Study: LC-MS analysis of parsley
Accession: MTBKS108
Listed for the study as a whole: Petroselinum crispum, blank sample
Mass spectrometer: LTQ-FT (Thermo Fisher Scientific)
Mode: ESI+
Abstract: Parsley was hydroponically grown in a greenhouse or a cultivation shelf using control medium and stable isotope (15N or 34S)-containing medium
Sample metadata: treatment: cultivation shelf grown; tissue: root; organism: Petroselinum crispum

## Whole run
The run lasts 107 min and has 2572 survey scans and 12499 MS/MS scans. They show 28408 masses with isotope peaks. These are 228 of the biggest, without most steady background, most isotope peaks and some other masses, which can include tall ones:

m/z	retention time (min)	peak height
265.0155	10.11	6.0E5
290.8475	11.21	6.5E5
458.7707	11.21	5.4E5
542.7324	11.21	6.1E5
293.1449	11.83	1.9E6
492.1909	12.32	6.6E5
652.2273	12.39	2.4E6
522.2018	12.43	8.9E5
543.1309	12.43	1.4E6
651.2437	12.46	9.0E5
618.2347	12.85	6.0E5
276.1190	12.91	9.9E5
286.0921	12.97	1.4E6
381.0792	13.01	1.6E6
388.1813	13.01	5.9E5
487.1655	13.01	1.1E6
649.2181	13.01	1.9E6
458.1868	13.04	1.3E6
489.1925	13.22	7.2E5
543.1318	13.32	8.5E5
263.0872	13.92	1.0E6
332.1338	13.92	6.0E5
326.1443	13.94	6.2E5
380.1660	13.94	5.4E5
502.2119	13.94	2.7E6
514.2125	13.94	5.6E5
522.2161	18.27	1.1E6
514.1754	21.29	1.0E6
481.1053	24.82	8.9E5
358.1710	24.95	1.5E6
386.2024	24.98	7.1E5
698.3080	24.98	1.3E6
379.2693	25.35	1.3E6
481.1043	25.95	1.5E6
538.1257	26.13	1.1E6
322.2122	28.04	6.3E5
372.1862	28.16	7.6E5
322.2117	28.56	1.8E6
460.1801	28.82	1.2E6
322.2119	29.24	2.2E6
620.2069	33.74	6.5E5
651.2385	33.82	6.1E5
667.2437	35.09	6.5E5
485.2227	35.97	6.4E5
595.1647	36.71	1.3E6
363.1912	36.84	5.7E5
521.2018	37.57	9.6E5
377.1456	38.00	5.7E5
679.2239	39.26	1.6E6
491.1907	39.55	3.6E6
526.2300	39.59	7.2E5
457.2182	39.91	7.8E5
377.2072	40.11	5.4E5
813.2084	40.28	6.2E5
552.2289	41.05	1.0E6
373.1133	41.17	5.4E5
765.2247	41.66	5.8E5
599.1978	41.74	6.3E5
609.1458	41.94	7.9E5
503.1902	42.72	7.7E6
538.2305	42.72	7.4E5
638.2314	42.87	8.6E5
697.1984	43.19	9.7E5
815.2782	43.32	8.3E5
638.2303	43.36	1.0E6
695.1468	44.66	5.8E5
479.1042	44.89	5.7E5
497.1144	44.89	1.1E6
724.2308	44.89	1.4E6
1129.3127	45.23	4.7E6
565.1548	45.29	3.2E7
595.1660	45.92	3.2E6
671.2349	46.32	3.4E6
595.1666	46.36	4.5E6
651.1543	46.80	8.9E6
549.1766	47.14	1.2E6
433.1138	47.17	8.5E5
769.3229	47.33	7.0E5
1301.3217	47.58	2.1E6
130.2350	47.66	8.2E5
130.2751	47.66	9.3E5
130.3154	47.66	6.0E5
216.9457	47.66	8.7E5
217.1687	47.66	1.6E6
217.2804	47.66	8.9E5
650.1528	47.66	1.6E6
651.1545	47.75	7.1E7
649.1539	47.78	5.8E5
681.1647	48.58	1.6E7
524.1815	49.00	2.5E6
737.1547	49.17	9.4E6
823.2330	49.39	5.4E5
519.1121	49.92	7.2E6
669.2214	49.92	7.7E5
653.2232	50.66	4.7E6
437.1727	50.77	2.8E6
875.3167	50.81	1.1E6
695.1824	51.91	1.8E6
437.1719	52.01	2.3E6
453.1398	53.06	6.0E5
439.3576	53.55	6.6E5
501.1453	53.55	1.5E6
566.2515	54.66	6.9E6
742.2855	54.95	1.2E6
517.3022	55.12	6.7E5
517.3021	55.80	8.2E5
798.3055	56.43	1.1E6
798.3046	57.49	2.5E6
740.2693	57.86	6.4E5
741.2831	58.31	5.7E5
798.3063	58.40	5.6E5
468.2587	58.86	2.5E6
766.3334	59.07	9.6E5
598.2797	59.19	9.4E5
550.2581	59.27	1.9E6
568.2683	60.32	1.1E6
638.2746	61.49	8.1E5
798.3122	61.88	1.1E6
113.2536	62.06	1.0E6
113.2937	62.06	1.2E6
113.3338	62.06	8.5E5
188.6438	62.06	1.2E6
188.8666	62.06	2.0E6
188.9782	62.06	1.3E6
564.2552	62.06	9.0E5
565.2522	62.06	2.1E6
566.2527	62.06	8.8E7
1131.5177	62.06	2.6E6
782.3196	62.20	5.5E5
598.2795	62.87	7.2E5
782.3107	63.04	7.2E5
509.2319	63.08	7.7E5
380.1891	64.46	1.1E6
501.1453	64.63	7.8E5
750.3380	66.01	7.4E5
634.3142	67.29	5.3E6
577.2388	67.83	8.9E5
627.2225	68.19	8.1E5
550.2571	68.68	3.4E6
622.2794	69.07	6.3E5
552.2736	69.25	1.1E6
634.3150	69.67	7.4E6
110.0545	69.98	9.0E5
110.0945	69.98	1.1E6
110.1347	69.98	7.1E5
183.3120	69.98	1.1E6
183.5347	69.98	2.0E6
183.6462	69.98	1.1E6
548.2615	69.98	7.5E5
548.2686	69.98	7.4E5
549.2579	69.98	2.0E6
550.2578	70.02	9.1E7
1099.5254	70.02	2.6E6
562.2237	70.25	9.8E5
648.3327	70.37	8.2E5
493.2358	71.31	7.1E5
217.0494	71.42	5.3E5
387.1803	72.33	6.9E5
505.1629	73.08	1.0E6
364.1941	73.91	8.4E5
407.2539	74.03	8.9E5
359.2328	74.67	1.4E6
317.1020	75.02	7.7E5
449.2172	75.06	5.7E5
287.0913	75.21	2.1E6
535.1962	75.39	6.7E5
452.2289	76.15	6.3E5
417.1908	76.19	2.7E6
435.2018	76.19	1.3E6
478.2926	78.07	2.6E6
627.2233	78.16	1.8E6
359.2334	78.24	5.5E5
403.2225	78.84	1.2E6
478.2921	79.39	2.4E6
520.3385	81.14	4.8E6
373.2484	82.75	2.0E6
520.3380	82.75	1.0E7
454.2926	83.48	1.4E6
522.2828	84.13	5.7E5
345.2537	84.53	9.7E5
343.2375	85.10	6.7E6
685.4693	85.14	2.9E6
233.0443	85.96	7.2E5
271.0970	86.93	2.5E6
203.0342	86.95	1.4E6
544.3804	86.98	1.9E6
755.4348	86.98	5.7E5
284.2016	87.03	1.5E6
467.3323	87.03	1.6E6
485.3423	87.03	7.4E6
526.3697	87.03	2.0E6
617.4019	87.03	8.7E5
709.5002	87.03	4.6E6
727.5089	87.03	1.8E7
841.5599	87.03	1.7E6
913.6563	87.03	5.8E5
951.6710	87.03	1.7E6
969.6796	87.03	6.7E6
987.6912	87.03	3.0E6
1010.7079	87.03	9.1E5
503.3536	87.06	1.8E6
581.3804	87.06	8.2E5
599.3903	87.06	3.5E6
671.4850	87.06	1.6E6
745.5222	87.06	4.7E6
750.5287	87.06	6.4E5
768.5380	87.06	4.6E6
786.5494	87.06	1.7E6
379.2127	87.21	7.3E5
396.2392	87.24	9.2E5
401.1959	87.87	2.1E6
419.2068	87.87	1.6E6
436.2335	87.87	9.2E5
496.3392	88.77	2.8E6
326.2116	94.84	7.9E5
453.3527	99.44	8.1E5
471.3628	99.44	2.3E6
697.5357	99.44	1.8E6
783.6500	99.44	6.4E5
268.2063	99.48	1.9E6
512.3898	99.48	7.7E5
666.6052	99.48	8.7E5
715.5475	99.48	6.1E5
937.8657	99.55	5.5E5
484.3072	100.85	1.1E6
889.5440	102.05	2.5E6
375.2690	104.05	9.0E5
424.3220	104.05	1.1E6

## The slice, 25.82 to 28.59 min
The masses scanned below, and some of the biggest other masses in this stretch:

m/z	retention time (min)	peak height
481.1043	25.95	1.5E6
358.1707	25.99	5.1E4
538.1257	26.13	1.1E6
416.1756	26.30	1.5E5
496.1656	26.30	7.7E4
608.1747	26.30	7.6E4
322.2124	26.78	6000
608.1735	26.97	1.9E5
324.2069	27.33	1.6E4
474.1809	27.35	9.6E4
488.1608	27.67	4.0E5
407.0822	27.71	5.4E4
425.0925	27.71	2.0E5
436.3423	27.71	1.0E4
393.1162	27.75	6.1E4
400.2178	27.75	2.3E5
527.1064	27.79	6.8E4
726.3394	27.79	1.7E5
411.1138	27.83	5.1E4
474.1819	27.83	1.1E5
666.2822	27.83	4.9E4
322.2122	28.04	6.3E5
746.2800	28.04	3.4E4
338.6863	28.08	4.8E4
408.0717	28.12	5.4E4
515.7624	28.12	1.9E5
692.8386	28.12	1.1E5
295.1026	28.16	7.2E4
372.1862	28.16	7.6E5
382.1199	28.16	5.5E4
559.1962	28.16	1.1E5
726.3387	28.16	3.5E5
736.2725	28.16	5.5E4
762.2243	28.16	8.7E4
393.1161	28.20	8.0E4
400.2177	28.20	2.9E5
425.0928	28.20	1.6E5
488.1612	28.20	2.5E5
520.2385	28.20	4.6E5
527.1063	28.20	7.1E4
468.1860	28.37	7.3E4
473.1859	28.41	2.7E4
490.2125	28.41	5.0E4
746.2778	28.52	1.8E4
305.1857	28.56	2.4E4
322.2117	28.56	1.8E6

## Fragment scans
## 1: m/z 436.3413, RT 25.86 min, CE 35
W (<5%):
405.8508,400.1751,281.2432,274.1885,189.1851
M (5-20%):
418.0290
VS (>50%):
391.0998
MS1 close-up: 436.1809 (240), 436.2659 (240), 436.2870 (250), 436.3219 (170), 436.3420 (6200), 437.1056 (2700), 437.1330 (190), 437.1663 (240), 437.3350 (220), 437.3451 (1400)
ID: Ion formula probably C26H46NO4+. A better scan would help confirm this. Some main peaks are unassigned, so the spectrum may be mixed.

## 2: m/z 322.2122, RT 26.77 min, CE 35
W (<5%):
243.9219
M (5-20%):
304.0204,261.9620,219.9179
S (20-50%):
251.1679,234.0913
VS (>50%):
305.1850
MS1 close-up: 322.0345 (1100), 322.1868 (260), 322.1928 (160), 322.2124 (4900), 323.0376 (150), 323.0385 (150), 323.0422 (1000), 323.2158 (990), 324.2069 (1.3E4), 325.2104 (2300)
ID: Ion formula probably C17H28N3O3+. Estimated probability 0.82.
Assigned peaks:
305.1850 C17H25N2O3+ (loss of NH3)

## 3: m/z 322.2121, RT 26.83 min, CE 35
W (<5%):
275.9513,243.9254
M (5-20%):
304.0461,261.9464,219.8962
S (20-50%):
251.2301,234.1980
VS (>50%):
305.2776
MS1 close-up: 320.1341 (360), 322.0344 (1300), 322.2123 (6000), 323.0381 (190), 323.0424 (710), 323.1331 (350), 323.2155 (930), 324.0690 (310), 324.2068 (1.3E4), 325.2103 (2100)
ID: Ion formula probably C17H28N3O3+. A better scan would help confirm this. Some main peaks are unassigned, so the spectrum may be mixed.

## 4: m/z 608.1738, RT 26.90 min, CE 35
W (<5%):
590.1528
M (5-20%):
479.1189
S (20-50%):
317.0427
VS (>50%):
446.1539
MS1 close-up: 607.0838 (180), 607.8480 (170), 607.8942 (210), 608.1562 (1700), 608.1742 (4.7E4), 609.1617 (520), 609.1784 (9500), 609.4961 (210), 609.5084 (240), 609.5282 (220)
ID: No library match. Formula candidates: C29H31NNaO12+, score 0.41.

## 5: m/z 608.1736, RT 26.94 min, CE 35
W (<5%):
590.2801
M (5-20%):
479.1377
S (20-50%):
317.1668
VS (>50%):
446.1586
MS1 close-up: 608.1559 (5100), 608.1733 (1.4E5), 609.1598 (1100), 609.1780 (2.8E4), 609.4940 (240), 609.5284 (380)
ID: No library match. Formula candidates: C24H35NO15P+, score 0.46.

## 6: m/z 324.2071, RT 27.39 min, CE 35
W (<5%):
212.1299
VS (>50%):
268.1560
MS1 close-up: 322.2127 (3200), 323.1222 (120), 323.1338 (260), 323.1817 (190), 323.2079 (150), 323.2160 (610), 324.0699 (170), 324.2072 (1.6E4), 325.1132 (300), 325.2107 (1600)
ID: Ion formula probably C20H26N3O+. A better scan would help confirm this. Estimated probability 0.88.
Assigned peaks:
268.1560 C17H20N2O+•

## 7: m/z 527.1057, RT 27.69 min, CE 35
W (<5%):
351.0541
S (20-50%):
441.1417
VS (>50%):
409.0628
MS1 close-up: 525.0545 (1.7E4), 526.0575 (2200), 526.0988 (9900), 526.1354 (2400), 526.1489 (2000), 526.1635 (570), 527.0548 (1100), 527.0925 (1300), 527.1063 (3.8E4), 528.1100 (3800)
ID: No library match. Formula candidates: C23H24KN2O10+, score 0.31.

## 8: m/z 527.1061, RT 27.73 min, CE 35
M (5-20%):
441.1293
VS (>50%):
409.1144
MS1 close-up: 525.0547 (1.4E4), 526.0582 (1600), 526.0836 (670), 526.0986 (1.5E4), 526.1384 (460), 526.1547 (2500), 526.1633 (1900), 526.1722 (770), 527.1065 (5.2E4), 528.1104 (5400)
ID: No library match. Formula candidates: C23H24KN2O10+, score 0.14.

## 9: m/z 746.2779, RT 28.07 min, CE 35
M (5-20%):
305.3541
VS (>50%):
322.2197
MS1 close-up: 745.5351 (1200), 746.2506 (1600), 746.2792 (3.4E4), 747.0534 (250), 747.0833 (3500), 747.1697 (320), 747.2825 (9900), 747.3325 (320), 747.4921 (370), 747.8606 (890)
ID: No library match. No formula scored well.

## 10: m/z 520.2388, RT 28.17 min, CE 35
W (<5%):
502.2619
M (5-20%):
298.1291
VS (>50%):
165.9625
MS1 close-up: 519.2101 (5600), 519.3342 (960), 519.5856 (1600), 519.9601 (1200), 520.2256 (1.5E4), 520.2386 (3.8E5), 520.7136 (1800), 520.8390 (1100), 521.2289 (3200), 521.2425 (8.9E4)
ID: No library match. Formula candidates: C23H38NO12+, score 0.84. Top candidate: [M+NH4]+ of C23H34O12. Under C23H38NO12+: assigned ions: 298.1291 C14H20NO6+, 165.9625 C2NO8+.

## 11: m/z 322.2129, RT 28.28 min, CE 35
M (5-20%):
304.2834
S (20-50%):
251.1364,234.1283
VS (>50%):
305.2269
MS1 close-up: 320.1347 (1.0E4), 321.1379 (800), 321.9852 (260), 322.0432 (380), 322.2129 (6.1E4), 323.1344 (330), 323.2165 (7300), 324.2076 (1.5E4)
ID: Ion formula probably C17H28N3O3+. A better scan would help confirm this. Some main peaks are unassigned, so the spectrum may be mixed.

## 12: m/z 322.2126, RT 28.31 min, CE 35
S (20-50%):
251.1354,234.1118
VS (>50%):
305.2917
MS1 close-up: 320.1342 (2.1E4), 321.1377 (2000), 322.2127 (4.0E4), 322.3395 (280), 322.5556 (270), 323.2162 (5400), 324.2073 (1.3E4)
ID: Ion formula probably C17H28N3O3+. A better scan would help confirm this. Some main peaks are unassigned, so the spectrum may be mixed.

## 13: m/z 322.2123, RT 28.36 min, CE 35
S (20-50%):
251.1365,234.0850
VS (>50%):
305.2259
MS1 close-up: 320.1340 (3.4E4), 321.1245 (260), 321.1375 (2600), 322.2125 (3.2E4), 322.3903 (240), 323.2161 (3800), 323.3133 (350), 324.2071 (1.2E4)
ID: Ion formula probably C17H28N3O3+. A better scan would help confirm this. Some main peaks are unassigned, so the spectrum may be mixed.

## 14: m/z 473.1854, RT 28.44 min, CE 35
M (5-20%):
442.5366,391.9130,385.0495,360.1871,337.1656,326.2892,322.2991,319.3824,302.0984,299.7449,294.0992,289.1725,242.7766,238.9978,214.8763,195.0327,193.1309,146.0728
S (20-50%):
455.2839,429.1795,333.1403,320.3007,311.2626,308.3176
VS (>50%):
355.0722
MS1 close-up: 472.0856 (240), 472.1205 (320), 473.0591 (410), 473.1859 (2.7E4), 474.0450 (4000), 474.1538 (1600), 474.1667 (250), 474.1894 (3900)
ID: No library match. Formula candidates: C26H28F3N2OS+, score 0.41.

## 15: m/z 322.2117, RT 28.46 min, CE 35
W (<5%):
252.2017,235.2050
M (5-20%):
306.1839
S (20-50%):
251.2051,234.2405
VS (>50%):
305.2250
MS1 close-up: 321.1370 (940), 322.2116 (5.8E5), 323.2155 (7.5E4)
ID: Ion formula probably C17H28N3O3+. A better scan would help confirm this. Some main peaks are unassigned, so the spectrum may be mixed.

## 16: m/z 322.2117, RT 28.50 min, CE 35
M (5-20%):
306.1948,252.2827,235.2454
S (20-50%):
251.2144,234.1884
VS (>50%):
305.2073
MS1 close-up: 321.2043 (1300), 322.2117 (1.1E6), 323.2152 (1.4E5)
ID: Ion formula probably C17H28N3O3+. A better scan would help confirm this.

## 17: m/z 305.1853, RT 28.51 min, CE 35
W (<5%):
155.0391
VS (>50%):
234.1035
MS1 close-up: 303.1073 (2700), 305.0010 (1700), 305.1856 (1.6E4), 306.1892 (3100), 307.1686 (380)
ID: Ion formula probably C17H25N2O3+. This ion alone may not settle the call. Some main peaks are unassigned, so the spectrum may be mixed.

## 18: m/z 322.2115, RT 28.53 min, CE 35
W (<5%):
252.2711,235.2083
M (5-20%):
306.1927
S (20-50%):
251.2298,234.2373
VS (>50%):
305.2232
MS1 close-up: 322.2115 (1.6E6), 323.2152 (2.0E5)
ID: Ion formula probably C17H28N3O3+. A better scan would help confirm this. Some main peaks are unassigned, so the spectrum may be mixed.

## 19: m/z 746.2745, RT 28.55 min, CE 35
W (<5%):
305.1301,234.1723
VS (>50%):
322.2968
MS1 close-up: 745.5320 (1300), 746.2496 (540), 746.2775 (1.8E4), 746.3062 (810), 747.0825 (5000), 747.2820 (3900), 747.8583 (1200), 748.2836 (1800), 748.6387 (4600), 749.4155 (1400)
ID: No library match. Formula candidates: C28H49N3O18P+, score 0.15.

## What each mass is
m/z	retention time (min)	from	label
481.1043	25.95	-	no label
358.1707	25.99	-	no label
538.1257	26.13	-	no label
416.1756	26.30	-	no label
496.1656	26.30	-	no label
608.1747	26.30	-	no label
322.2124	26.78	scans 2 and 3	tentatively C17H28N3O3+
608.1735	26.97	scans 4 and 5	no label
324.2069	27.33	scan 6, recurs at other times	tentatively C20H26N3O+ (perhaps background, or a peak's tail)
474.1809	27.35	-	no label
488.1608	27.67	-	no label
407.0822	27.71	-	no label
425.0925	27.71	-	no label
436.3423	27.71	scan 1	tentatively C26H46NO4+ (the spectrum may be mixed)
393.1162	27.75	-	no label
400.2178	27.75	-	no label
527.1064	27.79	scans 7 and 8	no label
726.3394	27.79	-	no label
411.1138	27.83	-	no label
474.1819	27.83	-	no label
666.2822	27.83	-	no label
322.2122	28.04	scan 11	tentatively C17H28N3O3+ (the spectrum may be mixed)
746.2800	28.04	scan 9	no label
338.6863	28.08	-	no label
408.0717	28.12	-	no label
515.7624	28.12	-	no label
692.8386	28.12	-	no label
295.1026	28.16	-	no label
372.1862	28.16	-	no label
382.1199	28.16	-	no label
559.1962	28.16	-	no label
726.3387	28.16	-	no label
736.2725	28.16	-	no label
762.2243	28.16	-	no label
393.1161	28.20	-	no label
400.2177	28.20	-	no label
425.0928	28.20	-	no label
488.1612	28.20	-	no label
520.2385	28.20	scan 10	no label
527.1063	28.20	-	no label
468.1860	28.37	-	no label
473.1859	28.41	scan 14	no label
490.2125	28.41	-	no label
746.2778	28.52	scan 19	no label
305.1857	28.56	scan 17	tentatively C17H25N2O3+ (the spectrum may be mixed)
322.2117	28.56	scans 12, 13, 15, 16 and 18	tentatively C17H28N3O3+ (the spectrum may be mixed)